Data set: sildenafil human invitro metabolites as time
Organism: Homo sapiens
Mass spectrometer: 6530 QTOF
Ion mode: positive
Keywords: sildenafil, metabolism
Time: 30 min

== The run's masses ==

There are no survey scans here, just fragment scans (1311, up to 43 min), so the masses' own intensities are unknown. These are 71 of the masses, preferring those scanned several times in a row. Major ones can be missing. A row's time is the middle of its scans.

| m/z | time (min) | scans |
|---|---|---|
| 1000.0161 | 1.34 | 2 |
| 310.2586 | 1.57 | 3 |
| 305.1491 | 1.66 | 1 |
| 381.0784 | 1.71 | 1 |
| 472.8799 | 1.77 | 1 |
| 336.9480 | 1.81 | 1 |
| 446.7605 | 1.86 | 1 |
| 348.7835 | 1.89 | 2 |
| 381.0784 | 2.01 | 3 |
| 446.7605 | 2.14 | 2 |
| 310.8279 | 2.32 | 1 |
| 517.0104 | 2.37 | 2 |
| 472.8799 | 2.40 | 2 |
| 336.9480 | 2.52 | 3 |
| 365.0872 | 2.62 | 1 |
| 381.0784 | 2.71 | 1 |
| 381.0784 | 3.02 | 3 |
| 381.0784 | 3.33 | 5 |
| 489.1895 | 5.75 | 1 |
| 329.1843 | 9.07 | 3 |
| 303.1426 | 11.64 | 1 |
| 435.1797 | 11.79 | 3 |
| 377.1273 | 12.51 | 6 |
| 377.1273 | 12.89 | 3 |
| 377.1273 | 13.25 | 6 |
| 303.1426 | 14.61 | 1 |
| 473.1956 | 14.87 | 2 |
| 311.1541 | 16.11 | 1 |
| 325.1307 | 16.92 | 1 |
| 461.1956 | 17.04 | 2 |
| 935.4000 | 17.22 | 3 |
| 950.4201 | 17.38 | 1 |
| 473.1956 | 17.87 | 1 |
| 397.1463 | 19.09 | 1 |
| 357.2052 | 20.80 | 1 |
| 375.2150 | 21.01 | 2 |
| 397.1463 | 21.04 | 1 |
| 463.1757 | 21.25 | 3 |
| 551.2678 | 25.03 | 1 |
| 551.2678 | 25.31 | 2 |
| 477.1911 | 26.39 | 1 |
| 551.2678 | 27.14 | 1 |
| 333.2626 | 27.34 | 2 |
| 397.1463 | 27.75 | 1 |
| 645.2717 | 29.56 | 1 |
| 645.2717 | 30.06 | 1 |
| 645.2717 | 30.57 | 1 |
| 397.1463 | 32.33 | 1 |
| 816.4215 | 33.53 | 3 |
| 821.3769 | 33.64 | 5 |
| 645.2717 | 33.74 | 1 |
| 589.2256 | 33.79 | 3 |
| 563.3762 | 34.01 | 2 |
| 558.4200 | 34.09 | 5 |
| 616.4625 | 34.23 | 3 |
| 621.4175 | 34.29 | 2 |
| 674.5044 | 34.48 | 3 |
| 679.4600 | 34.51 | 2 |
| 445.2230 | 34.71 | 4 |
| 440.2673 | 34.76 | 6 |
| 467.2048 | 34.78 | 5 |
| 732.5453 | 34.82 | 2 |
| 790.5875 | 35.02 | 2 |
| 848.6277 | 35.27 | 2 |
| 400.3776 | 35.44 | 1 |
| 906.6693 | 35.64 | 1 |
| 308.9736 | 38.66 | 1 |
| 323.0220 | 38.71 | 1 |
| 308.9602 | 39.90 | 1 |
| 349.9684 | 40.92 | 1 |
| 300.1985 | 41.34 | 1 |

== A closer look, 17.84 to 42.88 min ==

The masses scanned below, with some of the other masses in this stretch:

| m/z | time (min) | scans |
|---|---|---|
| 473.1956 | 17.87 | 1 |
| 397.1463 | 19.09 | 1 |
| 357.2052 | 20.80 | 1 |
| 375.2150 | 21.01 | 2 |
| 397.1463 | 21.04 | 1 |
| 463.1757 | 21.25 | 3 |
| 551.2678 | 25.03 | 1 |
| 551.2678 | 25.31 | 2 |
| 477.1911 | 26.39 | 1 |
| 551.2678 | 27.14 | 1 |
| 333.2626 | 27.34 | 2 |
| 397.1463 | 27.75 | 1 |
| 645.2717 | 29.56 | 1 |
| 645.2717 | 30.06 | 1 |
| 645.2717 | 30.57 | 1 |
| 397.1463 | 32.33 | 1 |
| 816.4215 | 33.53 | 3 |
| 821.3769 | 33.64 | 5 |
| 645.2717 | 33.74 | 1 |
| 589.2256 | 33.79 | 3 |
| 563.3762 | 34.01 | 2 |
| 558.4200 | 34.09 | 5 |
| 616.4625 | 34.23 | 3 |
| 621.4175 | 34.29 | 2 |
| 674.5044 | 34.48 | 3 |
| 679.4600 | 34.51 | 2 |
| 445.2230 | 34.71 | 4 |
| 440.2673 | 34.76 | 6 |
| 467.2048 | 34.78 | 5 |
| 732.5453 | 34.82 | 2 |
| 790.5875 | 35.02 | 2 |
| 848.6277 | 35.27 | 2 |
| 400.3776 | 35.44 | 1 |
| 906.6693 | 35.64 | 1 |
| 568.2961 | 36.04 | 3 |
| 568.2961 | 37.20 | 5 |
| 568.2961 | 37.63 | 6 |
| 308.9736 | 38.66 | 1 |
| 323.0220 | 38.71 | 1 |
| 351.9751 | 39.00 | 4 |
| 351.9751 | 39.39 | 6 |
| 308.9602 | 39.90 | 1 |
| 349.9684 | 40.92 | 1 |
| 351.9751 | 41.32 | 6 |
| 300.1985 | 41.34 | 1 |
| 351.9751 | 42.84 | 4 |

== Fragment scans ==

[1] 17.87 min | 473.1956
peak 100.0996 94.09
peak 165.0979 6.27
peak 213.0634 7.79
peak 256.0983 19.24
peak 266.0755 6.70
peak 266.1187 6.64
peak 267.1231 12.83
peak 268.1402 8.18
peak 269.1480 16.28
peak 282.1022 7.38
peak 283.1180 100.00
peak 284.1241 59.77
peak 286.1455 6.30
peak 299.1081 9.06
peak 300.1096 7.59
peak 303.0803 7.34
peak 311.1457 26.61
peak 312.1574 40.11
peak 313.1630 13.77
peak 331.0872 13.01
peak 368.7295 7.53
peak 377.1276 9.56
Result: Ion C22H29N6O4S+, likely [M+H]+ of C22H28N6O4S; structure open.
Possible structures for C22H28N6O4S [M+H]+ (probability): 0.11 CCCc1nc(C)c2c(=O)[nH]c(-c3cc(S(=O)(=O)N4C=CN(C)CC4)ccc3OCC)nn12 (in silico) | 0.89 something else
Peak assignments: 165.0979 C4H13N4O3+ | 256.0983 C10H16N4O2S+• | 266.0755 C15H12N3S+ | 268.1402 C11H18N5O3+ | 269.1480 C11H19N5O3+• | 299.1081 C14H15N6S+ | 300.1096 C14H14N5O3+ | 303.0803 C15H15N2O3S+ | 331.0872 C17H17NO4S+• | 377.1276 C17H21N4O4S+

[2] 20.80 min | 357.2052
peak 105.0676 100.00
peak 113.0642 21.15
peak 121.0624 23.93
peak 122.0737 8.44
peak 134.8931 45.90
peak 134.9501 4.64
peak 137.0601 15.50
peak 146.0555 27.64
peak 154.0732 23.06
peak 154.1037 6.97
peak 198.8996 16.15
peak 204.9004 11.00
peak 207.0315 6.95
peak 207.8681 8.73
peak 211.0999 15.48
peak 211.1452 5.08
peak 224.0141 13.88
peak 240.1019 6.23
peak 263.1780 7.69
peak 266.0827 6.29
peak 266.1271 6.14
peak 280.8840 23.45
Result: Tentative composition C22H29O4+. Another ion of the same compound would help confirm this. Some main peaks are unassigned, so the spectrum may be mixed.

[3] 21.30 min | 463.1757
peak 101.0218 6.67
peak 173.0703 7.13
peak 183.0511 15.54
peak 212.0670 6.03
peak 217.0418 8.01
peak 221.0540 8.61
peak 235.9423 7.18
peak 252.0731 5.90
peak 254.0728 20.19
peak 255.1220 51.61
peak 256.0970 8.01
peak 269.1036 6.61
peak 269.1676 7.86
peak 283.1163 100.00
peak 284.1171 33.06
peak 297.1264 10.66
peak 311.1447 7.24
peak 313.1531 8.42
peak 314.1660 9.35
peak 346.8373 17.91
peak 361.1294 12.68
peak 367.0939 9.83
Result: Tentative composition C20H27N6O5S+. This scan alone may not settle the call.
Possible structures for C20H26N6O5S [M+H]+ (probability): 0.11 CCCc1nc(C)c2c(=O)[nH]c(-c3cc(S(=O)(=O)NCCNC=O)ccc3OCC)nn12 (in silico) | 0.89 something else
Peak assignments: 173.0703 C10H9N2O+ | 183.0511 C6H7N4O3+ | 212.0670 C8H10N3O4+ | 252.0731 C9H10N5O4+ | 255.1220 C13H19O5+ | 283.1163 C12H17N3O5+• | 297.1264 C14H21N2O3S+

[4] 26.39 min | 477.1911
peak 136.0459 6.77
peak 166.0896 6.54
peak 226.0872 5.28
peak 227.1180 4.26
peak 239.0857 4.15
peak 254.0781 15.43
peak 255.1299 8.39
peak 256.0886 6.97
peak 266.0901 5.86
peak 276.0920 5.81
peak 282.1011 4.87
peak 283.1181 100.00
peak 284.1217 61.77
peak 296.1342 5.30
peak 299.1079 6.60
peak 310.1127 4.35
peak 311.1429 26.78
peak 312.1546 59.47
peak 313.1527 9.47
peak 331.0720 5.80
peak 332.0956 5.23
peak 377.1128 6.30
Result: Tentative composition C21H29N6O5S+.
Peak assignments: 166.0896 C6H16NO2S+ | 254.0781 C10H12N3O5+ | 276.0920 C12H14N5OS+ | 282.1011 C11H16N5O2S+ | 284.1217 C16H18N3S+ | 299.1079 C14H15N6S+ | 310.1127 C16H16N5S+ | 311.1429 C15H23N2O3S+ | 312.1546 C14H22N3O5+

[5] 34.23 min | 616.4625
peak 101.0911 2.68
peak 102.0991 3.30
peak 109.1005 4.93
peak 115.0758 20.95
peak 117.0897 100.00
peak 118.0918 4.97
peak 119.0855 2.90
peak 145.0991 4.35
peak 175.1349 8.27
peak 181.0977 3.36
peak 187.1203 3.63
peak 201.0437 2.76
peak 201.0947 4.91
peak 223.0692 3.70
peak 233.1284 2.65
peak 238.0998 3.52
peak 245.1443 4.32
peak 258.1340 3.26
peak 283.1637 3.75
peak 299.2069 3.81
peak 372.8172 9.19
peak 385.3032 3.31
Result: Tentative composition C30H66NO11+.

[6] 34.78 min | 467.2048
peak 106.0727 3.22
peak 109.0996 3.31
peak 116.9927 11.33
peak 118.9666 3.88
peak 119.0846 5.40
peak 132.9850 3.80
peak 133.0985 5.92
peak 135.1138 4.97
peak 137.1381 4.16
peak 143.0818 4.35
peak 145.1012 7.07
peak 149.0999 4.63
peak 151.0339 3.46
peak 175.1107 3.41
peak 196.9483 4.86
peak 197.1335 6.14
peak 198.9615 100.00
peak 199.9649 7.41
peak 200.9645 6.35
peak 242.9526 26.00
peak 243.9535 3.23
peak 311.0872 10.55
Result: Tentative composition C25H32NaO7+. Another ion of the same compound would help confirm this. Some main peaks are unassigned, so the spectrum may be mixed.

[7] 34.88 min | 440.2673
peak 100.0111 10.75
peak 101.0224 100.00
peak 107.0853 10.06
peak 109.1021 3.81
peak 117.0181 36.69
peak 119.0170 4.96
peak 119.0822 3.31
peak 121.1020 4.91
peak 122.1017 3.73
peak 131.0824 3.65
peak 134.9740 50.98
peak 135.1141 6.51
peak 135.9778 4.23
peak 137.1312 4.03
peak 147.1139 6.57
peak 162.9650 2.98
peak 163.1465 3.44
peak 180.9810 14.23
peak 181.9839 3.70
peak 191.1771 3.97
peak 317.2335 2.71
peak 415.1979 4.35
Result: [M+NH4]+ of C20H38O7S; best candidate, uncertain: Docusate, CCCCC(CC)COC(=O)CC(C(=O)OCC(CC)CCCC)S(=O)(=O)O.
Possible structures for C20H38O7S [M+NH4]+ (probability): 0.61 Docusate, CCCCC(CC)COC(=O)CC(C(=O)OCC(CC)CCCC)S(=O)(=O)O | 0.39 something else
Peak assignments: 101.0224 C4H5O3+ | 107.0853 C8H11+ | 117.0181 C4H5O4+ | 119.0170 C4H7O2S+ | 121.1020 C9H13+ | 134.9740 C3H3O4S+ | 180.9810 C4H5O6S+

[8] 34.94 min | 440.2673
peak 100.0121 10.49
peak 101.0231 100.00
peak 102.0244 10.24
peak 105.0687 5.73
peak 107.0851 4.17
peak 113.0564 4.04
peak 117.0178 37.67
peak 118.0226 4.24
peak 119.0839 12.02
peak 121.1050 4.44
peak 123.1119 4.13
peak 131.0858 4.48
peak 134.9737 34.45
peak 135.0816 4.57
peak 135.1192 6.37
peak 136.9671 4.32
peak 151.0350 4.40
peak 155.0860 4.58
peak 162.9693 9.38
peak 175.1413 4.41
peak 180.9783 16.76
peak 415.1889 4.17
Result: [M+NH4]+ of C20H38O7S; best candidate, uncertain: Docusate, CCCCC(CC)COC(=O)CC(C(=O)OCC(CC)CCCC)S(=O)(=O)O.
Possible structures for C20H38O7S [M+NH4]+ (probability): 0.61 Docusate, CCCCC(CC)COC(=O)CC(C(=O)OCC(CC)CCCC)S(=O)(=O)O | 0.39 something else
Peak assignments: 101.0231 C4H5O3+ | 107.0851 C8H11+ | 117.0178 C4H5O4+ | 131.0858 C10H11+ | 134.9737 C3H3O4S+ | 155.0860 C12H11+ | 162.9693 C4H3O5S+

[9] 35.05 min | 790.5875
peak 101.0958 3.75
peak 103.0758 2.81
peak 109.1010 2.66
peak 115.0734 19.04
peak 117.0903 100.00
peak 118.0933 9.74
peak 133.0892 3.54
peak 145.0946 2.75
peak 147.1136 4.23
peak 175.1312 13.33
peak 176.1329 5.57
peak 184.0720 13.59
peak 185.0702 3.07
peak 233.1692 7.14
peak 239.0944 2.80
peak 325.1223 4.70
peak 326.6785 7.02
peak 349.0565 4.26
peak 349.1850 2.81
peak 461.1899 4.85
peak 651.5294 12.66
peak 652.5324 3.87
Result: Likely CC(O)COC(C)COC(C)COC(C)COC(C)COC(C)COC(C)COC(C)COC(C)COC(C)COC(C)COC(C)COC(C)CO (C39H80O14, [M+NH4]+).
Possible structures for C39H80O14 [M+NH4]+ (probability): 0.71 CC(O)COC(C)COC(C)COC(C)COC(C)COC(C)COC(C)COC(C)COC(C)COC(C)COC(C)COC(C)COC(C)CO | 0.29 something else
Peak assignments: 117.0903 C6H13O2+

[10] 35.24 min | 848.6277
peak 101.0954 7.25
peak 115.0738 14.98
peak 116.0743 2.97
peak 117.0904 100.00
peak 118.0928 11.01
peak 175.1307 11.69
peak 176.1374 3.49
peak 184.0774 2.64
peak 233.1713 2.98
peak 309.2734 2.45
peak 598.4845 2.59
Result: Likely CC(O)COC(C)COC(C)COC(C)COC(C)COC(C)COC(C)COC(C)COC(C)COC(C)COC(C)COC(C)COC(C)COC(C)CO (C42H86O15, [M+NH4]+). Likely class: Organooxygen compounds.
Possible structures for C42H86O15 [M+NH4]+ (probability): 0.75 CC(O)COC(C)COC(C)COC(C)COC(C)COC(C)COC(C)COC(C)COC(C)COC(C)COC(C)COC(C)COC(C)COC(C)CO | 0.25 something else
Peak assignments: 101.0954 C6H13O+ | 117.0904 C6H13O2+

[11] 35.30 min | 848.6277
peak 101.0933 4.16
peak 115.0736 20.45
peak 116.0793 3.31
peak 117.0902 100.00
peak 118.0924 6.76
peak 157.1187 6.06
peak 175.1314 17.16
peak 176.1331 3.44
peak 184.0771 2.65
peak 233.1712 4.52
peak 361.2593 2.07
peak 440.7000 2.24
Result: Likely CC(O)COC(C)COC(C)COC(C)COC(C)COC(C)COC(C)COC(C)COC(C)COC(C)COC(C)COC(C)COC(C)COC(C)CO (C42H86O15, [M+NH4]+). Likely class: Organooxygen compounds.
Possible structures for C42H86O15 [M+NH4]+ (probability): 0.75 CC(O)COC(C)COC(C)COC(C)COC(C)COC(C)COC(C)COC(C)COC(C)COC(C)COC(C)COC(C)COC(C)COC(C)CO | 0.25 something else
Peak assignments: 117.0902 C6H13O2+

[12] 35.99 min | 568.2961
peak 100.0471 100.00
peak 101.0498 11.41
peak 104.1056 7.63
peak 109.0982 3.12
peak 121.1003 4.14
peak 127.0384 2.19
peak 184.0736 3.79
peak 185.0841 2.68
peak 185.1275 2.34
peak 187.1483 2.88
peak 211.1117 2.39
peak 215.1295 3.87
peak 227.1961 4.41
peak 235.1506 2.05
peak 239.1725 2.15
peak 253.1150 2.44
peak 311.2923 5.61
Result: Tentative composition C25H46NO13+. This spectrum alone may not be enough to confirm it. Some main peaks are unassigned, so the spectrum may be mixed.

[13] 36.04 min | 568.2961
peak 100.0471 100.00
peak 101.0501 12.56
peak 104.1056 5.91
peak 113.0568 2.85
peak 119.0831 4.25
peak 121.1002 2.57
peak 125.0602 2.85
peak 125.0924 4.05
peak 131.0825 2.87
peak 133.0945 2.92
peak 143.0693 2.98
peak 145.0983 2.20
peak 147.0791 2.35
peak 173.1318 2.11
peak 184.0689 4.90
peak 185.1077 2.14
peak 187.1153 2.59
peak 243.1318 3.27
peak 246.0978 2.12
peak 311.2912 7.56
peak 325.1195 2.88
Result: Tentative composition C25H46NO13+. This spectrum alone may not be enough to confirm it. Some main peaks are unassigned, so the spectrum may be mixed.

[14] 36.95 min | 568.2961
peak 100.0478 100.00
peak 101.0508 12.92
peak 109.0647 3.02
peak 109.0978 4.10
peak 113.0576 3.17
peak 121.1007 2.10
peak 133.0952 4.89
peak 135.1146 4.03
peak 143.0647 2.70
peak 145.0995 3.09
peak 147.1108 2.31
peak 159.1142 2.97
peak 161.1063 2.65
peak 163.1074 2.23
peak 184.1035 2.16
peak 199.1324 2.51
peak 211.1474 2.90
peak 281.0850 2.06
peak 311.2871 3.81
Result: Tentative composition C25H46NO13+. This spectrum alone may not be enough to confirm it. Some main peaks are unassigned, so the spectrum may be mixed.

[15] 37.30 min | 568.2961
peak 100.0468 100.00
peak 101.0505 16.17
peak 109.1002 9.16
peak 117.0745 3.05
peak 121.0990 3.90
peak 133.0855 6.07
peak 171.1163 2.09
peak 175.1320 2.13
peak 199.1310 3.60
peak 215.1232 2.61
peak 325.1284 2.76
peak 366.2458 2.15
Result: Tentative composition C25H46NO13+. This spectrum alone may not be enough to confirm it. Some main peaks are unassigned, so the spectrum may be mixed.

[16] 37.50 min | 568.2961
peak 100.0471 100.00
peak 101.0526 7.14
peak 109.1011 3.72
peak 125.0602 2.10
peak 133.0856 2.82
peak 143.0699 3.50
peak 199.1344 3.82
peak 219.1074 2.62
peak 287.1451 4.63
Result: Tentative composition C25H46NO13+. This spectrum alone may not be enough to confirm it. Some main peaks are unassigned, so the spectrum may be mixed.

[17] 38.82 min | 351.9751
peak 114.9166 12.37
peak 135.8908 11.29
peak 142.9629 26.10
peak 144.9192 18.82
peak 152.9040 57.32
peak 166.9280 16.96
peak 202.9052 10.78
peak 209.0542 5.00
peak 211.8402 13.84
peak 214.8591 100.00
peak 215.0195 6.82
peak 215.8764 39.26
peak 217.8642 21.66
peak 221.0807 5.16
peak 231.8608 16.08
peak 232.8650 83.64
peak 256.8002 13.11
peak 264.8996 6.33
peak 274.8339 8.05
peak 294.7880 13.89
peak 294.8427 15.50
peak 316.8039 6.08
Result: Reads as inorganic or metal-containing ion.

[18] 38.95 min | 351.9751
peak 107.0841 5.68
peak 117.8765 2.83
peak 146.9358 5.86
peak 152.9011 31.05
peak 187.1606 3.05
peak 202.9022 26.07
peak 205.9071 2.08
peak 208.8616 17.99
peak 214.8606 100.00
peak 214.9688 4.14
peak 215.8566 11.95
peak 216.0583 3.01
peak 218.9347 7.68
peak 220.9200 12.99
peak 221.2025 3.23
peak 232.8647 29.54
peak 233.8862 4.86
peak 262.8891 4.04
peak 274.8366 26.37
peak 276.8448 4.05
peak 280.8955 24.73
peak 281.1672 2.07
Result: Reads as inorganic or metal-containing ion.

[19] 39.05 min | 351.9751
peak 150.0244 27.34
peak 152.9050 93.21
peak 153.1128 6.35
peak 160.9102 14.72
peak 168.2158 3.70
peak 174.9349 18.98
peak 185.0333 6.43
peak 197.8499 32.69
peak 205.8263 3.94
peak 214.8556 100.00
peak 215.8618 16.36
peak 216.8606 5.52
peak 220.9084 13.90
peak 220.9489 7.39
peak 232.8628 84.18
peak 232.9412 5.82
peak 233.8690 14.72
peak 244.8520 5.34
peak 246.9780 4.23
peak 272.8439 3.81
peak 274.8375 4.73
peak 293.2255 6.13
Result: Reads as inorganic or metal-containing ion.

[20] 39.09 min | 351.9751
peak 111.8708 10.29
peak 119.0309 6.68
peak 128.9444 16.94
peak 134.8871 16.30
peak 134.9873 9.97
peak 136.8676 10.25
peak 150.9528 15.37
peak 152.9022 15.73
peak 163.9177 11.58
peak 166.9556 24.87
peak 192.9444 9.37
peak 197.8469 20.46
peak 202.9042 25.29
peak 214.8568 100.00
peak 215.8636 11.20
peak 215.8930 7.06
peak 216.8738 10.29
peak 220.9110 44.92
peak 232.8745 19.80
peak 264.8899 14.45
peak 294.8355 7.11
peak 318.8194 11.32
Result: Reads as inorganic or metal-containing ion.

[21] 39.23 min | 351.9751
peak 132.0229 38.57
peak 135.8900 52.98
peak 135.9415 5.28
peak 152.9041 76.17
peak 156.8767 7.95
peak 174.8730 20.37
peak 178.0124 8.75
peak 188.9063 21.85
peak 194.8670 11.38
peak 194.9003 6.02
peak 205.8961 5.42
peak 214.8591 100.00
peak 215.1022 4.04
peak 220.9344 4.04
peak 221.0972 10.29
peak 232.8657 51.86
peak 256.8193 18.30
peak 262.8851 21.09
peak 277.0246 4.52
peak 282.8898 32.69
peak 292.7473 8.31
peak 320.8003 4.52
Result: Reads as inorganic or metal-containing ion.

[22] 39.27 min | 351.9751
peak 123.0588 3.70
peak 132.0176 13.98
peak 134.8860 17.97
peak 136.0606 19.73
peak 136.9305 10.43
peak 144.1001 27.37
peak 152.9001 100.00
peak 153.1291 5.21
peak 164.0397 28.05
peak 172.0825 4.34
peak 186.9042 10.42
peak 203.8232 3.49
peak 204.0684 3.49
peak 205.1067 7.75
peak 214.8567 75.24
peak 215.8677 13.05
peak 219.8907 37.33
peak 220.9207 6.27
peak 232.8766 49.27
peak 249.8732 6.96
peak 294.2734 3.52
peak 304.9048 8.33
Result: Reads as inorganic or metal-containing ion.

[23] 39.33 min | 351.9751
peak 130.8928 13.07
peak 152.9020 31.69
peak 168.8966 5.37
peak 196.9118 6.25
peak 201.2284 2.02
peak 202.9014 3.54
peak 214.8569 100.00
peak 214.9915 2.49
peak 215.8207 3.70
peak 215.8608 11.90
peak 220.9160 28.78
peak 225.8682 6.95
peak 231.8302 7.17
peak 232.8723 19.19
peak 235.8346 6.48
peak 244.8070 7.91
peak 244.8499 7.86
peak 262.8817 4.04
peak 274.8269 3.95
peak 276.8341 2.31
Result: Reads as inorganic or metal-containing ion.

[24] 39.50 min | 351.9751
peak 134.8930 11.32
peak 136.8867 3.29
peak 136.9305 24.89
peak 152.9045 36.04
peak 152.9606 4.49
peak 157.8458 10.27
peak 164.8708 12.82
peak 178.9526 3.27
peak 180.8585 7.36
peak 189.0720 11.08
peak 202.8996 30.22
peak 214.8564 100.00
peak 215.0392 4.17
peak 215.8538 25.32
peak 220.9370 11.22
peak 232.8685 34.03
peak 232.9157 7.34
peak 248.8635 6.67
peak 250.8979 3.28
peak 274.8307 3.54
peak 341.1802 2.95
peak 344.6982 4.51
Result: Reads as inorganic or metal-containing ion.

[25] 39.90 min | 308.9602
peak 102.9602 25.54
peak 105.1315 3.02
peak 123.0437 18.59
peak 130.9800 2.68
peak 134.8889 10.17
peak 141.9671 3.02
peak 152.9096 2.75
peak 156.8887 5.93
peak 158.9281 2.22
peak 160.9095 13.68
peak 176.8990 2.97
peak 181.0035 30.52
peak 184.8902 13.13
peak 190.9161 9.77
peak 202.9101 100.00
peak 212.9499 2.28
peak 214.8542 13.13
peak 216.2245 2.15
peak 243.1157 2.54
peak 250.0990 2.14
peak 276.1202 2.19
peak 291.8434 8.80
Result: Reads as inorganic or metal-containing ion.

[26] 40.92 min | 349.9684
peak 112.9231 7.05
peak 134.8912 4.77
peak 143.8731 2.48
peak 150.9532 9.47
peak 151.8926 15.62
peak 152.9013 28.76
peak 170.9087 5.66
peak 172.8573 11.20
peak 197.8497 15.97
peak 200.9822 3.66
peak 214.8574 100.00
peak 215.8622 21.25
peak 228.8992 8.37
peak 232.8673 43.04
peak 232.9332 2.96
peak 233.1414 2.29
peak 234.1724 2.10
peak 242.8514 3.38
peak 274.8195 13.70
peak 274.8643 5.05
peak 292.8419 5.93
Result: Reads as inorganic or metal-containing ion.

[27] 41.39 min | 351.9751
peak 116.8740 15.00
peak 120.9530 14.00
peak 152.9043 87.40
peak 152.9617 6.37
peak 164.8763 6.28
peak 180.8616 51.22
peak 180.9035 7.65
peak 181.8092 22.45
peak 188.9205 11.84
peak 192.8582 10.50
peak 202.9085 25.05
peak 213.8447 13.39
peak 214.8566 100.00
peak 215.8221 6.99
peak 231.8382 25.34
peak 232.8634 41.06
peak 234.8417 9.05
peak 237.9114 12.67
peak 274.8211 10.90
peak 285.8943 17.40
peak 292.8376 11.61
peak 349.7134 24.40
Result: Reads as inorganic or metal-containing ion.

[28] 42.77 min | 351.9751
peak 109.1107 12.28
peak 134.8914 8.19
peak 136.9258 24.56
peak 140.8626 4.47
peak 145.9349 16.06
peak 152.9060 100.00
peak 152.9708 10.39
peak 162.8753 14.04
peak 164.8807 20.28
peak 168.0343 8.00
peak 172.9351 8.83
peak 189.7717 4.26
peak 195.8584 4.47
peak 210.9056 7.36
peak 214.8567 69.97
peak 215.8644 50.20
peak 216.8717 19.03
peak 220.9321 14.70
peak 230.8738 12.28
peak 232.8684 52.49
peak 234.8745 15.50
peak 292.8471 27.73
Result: Reads as inorganic or metal-containing ion.

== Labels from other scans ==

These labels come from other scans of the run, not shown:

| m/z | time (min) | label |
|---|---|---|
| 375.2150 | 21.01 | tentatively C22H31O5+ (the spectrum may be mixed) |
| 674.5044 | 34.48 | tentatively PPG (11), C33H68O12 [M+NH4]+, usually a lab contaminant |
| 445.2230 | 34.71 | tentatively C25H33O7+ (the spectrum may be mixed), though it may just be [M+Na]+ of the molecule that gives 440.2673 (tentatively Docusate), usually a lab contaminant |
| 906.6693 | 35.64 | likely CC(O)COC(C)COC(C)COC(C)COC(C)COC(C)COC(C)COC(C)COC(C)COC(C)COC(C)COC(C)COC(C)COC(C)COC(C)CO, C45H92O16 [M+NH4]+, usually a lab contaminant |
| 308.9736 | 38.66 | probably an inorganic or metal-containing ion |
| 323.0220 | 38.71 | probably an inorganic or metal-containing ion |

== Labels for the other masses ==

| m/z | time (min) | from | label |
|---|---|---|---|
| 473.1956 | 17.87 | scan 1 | probably C22H28N6O4S [M+H]+ |
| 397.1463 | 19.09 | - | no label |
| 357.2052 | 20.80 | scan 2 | tentatively C22H29O4+ (the spectrum may be mixed) |
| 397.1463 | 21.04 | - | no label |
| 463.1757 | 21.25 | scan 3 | tentatively C20H27N6O5S+ |
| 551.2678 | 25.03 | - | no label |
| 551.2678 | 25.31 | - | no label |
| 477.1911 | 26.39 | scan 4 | tentatively C21H29N6O5S+ |
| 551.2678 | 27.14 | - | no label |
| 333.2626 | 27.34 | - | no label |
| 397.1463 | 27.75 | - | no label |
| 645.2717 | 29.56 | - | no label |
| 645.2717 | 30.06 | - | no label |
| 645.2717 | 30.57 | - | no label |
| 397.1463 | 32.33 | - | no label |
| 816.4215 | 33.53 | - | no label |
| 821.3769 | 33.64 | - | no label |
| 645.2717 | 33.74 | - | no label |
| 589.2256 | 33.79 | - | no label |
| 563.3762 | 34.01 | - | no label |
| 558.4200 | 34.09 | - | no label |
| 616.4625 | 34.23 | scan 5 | tentatively C30H66NO11+ |
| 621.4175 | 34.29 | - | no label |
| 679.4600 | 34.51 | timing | probably [M+Na]+ of the molecule that gives 674.5044 (tentatively PPG (11)), usually a lab contaminant |
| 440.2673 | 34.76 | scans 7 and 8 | tentatively Docusate, C20H38O7S [M+NH4]+, usually a lab contaminant |
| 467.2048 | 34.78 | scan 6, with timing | tentatively C25H32NaO7+ (the spectrum may be mixed), though it may just be [M+2Na-H]+ of the molecule that gives 440.2673 (tentatively Docusate), usually a lab contaminant |
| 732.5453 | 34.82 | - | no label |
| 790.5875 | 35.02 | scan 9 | likely CC(O)COC(C)COC(C)COC(C)COC(C)COC(C)COC(C)COC(C)COC(C)COC(C)COC(C)COC(C)COC(C)CO, C39H80O14 [M+NH4]+, usually a lab contaminant |
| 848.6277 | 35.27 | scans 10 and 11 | likely CC(O)COC(C)COC(C)COC(C)COC(C)COC(C)COC(C)COC(C)COC(C)COC(C)COC(C)COC(C)COC(C)COC(C)CO, C42H86O15 [M+NH4]+, usually a lab contaminant |
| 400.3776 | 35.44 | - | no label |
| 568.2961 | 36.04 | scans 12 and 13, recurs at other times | tentatively C25H46NO13+ (the spectrum may be mixed) (perhaps background, or a peak's tail) |
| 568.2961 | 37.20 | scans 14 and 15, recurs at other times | tentatively C25H46NO13+ (the spectrum may be mixed) (perhaps background, or a peak's tail) |
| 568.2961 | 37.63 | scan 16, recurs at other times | tentatively C25H46NO13+ (the spectrum may be mixed) (perhaps background, or a peak's tail) |
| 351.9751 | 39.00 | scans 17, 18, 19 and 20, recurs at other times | probably an inorganic or metal-containing ion (perhaps background, or a peak's tail) |
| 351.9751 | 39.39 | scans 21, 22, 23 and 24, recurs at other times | probably an inorganic or metal-containing ion (perhaps background, or a peak's tail) |
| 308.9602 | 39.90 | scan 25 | probably an inorganic or metal-containing ion |
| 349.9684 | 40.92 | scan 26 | probably an inorganic or metal-containing ion |
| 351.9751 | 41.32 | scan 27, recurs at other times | probably an inorganic or metal-containing ion (perhaps background, or a peak's tail) |
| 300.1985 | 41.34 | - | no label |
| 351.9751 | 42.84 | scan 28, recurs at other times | probably an inorganic or metal-containing ion (perhaps background, or a peak's tail) |

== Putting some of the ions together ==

- At 34.48 min, 2 masses probably come from one molecule, tentatively PPG (11) (C33H68O12), usually a lab contaminant: 674.5044 [M+NH4]+ and 679.4600 [M+Na]+.